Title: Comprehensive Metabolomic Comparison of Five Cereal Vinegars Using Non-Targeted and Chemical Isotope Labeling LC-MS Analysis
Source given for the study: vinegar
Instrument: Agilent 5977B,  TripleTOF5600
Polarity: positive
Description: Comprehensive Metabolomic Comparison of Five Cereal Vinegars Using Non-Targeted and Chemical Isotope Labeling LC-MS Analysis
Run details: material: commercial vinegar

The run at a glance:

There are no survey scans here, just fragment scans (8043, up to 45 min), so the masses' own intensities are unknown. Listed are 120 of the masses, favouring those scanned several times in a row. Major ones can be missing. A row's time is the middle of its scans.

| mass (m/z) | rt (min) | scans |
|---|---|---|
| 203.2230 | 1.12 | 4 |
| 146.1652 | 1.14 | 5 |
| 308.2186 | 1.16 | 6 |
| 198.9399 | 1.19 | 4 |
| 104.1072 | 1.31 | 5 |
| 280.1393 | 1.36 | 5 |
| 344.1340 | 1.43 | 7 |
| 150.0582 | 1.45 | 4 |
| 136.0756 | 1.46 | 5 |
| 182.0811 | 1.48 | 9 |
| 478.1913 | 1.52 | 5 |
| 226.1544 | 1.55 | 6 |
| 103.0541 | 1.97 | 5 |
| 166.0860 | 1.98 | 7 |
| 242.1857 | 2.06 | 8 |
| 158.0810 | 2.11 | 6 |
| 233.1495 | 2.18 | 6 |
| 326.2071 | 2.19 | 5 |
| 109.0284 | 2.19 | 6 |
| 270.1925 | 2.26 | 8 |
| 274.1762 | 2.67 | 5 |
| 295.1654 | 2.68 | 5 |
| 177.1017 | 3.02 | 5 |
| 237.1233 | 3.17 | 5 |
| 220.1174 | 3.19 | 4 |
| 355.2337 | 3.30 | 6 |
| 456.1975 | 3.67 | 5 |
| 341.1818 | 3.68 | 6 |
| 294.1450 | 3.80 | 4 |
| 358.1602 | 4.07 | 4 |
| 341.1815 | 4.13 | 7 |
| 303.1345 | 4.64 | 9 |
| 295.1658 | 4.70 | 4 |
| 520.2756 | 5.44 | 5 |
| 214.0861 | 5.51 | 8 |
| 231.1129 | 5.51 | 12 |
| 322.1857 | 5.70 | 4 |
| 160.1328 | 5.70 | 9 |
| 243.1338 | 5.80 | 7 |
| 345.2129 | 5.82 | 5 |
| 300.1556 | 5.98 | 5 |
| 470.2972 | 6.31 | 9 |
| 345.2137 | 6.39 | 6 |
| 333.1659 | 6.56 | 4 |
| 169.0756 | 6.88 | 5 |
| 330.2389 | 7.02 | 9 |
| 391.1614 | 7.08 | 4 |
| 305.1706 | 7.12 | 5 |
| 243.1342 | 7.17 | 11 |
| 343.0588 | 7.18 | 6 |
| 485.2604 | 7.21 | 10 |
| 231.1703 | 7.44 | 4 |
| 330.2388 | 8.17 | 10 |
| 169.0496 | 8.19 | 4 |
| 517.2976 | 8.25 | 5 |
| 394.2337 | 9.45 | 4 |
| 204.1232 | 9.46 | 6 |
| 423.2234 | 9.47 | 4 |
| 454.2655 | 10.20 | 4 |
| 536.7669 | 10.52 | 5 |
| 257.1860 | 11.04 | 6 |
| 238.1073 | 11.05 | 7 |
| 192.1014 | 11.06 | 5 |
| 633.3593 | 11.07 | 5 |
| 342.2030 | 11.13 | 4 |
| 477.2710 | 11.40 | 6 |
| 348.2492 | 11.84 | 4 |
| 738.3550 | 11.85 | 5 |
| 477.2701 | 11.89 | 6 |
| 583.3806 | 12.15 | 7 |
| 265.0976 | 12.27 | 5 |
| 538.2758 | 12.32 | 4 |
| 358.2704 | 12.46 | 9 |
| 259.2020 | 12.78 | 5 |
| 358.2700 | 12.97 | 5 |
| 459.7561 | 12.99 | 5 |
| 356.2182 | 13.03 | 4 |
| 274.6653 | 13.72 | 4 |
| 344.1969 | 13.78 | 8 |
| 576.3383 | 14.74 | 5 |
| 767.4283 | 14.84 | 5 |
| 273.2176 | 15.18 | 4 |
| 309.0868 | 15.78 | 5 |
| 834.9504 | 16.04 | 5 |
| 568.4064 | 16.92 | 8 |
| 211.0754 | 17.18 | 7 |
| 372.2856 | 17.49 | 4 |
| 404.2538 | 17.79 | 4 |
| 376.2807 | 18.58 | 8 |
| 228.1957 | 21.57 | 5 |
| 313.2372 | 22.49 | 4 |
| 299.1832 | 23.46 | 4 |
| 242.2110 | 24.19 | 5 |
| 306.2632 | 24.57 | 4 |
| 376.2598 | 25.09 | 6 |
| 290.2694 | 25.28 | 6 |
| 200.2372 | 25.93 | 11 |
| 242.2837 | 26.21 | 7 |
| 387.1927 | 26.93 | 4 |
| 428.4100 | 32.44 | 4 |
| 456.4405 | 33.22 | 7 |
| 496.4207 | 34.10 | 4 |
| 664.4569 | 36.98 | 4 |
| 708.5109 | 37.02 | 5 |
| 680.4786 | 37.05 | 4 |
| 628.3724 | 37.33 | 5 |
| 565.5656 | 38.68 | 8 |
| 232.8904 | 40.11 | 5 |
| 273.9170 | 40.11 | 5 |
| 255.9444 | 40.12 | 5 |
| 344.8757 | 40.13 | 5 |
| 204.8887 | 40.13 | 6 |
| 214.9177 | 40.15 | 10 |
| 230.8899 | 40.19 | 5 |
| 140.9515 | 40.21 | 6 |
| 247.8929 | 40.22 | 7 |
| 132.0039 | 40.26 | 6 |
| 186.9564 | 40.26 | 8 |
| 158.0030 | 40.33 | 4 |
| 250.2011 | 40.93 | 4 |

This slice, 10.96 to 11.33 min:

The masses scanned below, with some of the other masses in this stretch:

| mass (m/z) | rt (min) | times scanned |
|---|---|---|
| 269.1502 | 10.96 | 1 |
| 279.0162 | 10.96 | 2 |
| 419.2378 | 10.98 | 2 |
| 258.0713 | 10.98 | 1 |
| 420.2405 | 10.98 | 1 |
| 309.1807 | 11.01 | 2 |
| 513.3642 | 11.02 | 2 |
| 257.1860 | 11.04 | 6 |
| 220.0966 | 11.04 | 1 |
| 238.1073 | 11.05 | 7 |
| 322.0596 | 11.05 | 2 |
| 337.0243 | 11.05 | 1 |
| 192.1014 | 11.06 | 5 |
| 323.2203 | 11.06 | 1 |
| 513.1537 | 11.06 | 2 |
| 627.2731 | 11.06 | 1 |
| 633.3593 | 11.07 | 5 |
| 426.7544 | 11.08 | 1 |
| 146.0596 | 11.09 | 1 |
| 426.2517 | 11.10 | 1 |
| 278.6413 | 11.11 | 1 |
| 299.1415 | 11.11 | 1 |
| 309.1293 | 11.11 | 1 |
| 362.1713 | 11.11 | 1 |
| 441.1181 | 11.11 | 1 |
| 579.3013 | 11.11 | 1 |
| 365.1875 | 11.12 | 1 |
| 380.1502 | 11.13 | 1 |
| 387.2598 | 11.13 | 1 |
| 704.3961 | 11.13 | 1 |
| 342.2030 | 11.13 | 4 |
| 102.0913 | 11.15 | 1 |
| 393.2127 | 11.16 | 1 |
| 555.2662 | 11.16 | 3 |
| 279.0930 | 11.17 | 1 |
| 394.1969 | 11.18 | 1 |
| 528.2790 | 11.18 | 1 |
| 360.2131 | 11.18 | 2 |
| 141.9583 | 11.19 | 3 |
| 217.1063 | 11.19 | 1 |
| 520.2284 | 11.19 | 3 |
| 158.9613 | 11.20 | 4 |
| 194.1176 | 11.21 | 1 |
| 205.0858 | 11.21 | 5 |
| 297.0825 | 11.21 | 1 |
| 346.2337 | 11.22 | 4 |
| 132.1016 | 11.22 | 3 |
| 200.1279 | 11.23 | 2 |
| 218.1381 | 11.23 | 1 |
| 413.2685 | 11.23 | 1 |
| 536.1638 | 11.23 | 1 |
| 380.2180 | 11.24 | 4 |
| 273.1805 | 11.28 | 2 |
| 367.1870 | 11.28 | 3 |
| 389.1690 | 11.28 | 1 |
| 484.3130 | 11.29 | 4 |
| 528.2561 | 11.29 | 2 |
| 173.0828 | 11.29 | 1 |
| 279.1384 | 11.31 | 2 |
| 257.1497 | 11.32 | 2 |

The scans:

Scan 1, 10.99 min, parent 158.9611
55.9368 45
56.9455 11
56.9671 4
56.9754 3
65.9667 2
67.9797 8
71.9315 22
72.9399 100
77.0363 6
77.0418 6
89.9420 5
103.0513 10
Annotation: Likely inorganic or metal-containing ion. Estimated probability 0.80.

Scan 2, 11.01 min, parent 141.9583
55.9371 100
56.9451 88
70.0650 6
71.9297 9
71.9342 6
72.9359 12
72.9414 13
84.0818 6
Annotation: Likely inorganic or metal-containing ion. Estimated probability 0.80.

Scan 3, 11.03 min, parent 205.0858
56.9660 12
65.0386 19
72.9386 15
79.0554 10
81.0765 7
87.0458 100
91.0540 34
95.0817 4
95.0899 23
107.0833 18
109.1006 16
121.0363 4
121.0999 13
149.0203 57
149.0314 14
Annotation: The ion is C12H13O3+. A better scan would help confirm this. Much of the strong signal is not assigned to this ion.

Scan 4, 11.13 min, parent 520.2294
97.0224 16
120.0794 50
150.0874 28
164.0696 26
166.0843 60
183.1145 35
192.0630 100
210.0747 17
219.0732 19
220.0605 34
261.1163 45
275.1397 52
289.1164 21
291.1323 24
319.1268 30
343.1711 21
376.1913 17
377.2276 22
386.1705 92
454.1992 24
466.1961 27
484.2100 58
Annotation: Neutral losses: 2 H2O to 484.2100. Formula: undetermined. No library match.

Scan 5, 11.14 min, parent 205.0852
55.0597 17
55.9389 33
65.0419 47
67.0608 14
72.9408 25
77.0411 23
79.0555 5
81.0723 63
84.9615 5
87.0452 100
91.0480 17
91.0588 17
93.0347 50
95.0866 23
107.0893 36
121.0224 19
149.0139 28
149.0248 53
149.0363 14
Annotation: The ion is C12H13O3+. A better scan would help confirm this. Much of the strong signal is not assigned to this ion.

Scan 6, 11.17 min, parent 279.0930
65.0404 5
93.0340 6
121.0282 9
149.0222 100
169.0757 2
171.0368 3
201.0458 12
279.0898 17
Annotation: Neutral losses: C6H6 to 201.0458. Formula: undetermined. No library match.

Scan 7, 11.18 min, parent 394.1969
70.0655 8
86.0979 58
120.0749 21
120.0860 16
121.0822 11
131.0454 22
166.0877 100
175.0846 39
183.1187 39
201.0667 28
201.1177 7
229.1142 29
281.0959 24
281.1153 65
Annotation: Likely formula C19H27N3O6 ([M+H]+, ion C19H28N3O6+).

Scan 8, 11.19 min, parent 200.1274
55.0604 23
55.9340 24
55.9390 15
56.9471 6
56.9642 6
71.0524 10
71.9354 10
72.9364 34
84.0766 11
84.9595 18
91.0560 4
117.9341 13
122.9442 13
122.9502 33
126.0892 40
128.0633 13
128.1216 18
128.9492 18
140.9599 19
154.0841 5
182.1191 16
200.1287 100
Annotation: Tentative composition C10H18NO3+. Much of the strong signal is not assigned to this ion.

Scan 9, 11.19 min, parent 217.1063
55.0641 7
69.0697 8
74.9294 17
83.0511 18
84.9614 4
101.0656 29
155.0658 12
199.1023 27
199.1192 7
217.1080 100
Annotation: Tentative composition C10H17O5+. The call may need more than this one scan. Much of the strong signal is not assigned to this ion.

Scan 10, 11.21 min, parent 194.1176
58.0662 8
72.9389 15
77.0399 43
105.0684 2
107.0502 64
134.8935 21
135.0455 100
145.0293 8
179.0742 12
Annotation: Tentative composition C11H16NO2+. This ion alone may not settle the call.

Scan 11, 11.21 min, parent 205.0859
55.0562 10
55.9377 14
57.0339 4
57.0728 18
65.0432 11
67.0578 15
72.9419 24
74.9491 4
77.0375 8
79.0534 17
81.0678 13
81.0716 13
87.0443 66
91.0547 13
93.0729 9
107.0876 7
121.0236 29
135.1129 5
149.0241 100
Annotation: The ion is C12H13O3+. Estimated probability 0.99.
Peak formulas, by exact mass:
79.0534 C6H7+
87.0443 C4H7O2+
91.0547 C7H7+
149.0241 C8H5O3+ loss of C4H8

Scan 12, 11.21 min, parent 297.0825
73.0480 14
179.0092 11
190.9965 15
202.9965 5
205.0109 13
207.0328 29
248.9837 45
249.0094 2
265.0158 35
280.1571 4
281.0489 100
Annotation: Likely siloxane background ion. Estimated probability 0.95.

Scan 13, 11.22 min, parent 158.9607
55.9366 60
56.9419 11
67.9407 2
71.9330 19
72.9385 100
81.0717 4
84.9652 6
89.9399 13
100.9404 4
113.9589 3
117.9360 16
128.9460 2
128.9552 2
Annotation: Likely inorganic or metal-containing ion. Estimated probability 0.80.

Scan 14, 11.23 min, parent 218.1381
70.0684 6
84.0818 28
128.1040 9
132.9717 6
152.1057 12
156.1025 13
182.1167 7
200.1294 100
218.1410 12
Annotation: Tentative composition C10H20NO4+. This ion alone may not settle the call. Estimated probability 0.71.
Peak formulas, by exact mass:
84.0818 C5H10N+
156.1025 C8H14NO2+ loss of C2H6O2
200.1294 C10H18NO3+ loss of H2O
218.1410 precursor

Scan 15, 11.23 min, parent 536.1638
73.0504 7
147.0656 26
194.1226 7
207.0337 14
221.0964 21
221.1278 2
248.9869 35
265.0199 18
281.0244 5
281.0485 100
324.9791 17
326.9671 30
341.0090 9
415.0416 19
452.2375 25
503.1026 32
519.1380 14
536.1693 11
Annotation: Likely siloxane background ion. Estimated probability 0.95.

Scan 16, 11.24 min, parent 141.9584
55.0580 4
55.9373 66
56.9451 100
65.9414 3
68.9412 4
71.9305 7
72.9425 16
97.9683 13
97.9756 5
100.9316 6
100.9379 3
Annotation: Likely inorganic or metal-containing ion. Estimated probability 0.80.

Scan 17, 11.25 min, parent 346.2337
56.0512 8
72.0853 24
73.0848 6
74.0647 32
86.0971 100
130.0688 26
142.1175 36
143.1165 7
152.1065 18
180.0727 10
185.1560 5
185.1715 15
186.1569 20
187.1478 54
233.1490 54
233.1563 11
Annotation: Likely formula C16H31N3O5 ([M+H]+, ion C16H32N3O5+). Estimated probability 0.93. Likely class: Polypeptides. A better scan would help confirm this.
Peak formulas, by exact mass:
86.0971 C5H12N+
152.1065 C9H14NO+
187.1478 C14H19+
233.1490 C10H21N2O4+
Possible structures for C16H31N3O5 [M+H]+ (probability):
Thr-Ile-Ile, CCC(C)C(NC(=O)C(NC(=O)C(N)C(C)O)C(C)CC)C(=O)O (12%)
Thr-Ile-Leu, CCC(C)C(NC(=O)C(N)C(C)O)C(=O)NC(CC(C)C)C(=O)O (7%)
Thr-Leu-Ile, CCC(C)C(NC(=O)C(CC(C)C)NC(=O)C(N)C(C)O)C(=O)O (5%)
other (76%)

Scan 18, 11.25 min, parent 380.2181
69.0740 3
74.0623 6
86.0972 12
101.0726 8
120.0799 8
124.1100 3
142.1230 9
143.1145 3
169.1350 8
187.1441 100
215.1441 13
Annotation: [M+H]+ of C19H29N3O5; a weak lead is Thr-Ile-Phe, CCC(C)C(NC(=O)C(N)C(C)O)C(=O)NC(Cc1ccccc1)C(=O)O or something close to it. Estimated probability 0.53. Likely class: Polypeptides.
Peak formulas, by exact mass:
86.0972 C5H12N+
142.1230 C8H16NO+
187.1441 C9H19N2O2+
215.1441 C15H19O+
Possible structures for C19H29N3O5 [M+H]+ (probability):
Thr-Ile-Phe, CCC(C)C(NC(=O)C(N)C(C)O)C(=O)NC(Cc1ccccc1)C(=O)O (42%)
Thr-Leu-Phe, CC(C)CC(NC(=O)C(N)C(C)O)C(=O)NC(Cc1ccccc1)C(=O)O (7%)
other (51%)

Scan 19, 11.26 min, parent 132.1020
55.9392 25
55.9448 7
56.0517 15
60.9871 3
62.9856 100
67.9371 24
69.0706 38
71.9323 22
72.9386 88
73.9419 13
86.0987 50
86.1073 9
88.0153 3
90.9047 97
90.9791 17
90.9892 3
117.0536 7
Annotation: The ion is C6H14NO2+. Much of the strong signal is not assigned to this ion.

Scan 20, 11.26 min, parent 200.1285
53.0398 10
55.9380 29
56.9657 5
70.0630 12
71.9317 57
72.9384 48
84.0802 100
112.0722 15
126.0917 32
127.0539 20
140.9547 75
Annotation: Tentative composition C10H18NO3+. Much of the strong signal is not assigned to this ion.

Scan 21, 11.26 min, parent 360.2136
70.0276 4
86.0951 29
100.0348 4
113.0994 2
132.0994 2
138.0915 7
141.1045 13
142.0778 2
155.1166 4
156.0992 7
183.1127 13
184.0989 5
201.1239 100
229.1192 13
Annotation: Likely formula C16H29N3O6 ([M+H]+, ion C16H30N3O6+). Estimated probability 0.99. Likely class: Polypeptides.
Peak formulas, by exact mass:
138.0915 C8H12NO+
183.1127 C9H15N2O2+
201.1239 C9H17N2O3+
229.1192 C10H17N2O4+
Possible structures for C16H29N3O6 [M+H]+ (probability):
Asp-Ile-Ile, CCC(C)C(NC(=O)C(NC(=O)C(N)CC(=O)O)C(C)CC)C(=O)O (11%)
Asp-Leu-Ile, CCC(C)C(NC(=O)C(CC(C)C)NC(=O)C(N)CC(=O)O)C(=O)O (8%)
Asp-Leu-Leu, CC(C)CC(NC(=O)C(CC(C)C)NC(=O)C(N)CC(=O)O)C(=O)O (7%)
Asp-Ile-Leu, CCC(C)C(NC(=O)C(N)CC(=O)O)C(=O)NC(CC(C)C)C(=O)O (7%)
other (67%)

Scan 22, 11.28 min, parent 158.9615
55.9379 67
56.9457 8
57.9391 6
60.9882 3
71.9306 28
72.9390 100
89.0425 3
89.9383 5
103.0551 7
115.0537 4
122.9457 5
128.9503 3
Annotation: Likely salt cluster ion. Estimated probability 0.80.

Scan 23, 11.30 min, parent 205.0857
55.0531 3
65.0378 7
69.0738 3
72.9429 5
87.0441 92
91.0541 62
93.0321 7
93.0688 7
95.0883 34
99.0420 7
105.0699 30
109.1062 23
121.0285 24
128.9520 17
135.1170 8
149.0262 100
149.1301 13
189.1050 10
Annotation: The ion is C12H13O3+. Estimated probability 0.97.
Peak formulas, by exact mass:
65.0378 C5H5+
87.0441 C4H7O2+
91.0541 C7H7+
105.0699 C8H9+
121.0285 C7H5O2+ loss of C5H8O

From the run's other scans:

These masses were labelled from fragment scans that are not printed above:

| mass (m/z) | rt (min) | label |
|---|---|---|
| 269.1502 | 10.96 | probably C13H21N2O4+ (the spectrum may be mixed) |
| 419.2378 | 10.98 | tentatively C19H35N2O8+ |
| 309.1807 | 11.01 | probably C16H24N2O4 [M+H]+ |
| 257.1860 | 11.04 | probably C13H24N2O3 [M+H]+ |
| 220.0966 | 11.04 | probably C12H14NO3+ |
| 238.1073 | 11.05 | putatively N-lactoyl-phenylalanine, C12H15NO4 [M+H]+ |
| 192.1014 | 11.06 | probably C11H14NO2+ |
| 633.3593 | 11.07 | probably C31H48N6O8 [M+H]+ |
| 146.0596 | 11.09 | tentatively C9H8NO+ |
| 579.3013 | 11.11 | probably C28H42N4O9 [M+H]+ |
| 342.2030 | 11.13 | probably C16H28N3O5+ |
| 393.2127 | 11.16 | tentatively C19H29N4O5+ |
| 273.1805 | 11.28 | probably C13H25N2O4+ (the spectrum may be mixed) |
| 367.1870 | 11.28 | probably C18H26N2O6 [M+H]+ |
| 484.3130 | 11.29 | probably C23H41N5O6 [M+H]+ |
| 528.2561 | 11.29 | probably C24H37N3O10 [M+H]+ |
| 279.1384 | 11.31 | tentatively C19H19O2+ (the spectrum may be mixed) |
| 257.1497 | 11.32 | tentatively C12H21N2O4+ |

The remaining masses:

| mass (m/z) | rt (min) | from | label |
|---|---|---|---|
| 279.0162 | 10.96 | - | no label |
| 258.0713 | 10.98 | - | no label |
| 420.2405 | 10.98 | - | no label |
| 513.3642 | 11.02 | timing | probably [2M+H]+ of the molecule that gives 257.1860 (C13H24N2O3) |
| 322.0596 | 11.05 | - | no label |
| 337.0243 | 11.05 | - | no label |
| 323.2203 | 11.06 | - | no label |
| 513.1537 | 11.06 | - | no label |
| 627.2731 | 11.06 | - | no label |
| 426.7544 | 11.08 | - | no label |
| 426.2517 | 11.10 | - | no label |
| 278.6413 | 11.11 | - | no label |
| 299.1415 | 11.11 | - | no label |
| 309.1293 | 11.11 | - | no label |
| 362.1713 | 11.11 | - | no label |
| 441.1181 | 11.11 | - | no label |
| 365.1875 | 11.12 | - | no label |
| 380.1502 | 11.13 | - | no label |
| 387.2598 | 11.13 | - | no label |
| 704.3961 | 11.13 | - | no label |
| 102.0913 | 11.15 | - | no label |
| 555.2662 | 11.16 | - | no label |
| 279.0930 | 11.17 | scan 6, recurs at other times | no label (perhaps background, or a peak's tail) |
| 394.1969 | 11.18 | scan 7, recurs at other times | probably C19H27N3O6 [M+H]+ (perhaps background, or a peak's tail) |
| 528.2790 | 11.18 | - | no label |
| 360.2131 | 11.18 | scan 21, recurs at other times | probably C16H29N3O6 [M+H]+ (perhaps background, or a peak's tail) |
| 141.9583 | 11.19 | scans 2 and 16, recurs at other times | probably an inorganic or metal-containing ion (perhaps background, or a peak's tail) |
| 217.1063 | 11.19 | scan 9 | tentatively C10H17O5+ (the spectrum may be mixed) |
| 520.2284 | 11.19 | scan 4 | no label |
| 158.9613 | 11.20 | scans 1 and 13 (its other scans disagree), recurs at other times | probably an inorganic or metal-containing ion (perhaps background, or a peak's tail) |
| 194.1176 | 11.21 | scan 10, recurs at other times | tentatively C11H16NO2+ (perhaps background, or a peak's tail) |
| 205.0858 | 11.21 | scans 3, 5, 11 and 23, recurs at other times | probably C12H13O3+ (the spectrum may be mixed) (perhaps background, or a peak's tail) |
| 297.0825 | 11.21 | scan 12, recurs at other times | probably a siloxane background ion (perhaps background, or a peak's tail) |
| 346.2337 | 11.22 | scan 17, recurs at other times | probably C16H31N3O5 [M+H]+ (perhaps background, or a peak's tail) |
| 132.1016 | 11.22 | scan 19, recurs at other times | probably C6H14NO2+ (the spectrum may be mixed) (perhaps background, or a peak's tail) |
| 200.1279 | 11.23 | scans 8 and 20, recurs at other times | tentatively C10H18NO3+ (the spectrum may be mixed) (perhaps background, or a peak's tail) |
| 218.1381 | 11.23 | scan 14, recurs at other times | tentatively C10H20NO4+ (perhaps background, or a peak's tail) |
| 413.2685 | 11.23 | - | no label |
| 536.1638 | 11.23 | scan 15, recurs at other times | probably a siloxane background ion (perhaps background, or a peak's tail) |
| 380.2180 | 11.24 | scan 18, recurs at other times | tentatively Thr-Ile-Phe or an isomer, C19H29N3O5 [M+H]+ (perhaps background, or a peak's tail) |
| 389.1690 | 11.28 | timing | probably [M+Na]+ of the molecule that gives 367.1870 (C18H26N2O6) |
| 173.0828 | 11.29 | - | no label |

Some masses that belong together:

- At 11.04 min, 2 masses probably come from one molecule, C13H24N2O3: 257.1860 [M+H]+ and 513.3642 [2M+H]+.
- At 11.28 min, 2 masses probably come from one molecule, C18H26N2O6: 367.1870 [M+H]+ and 389.1690 [M+Na]+.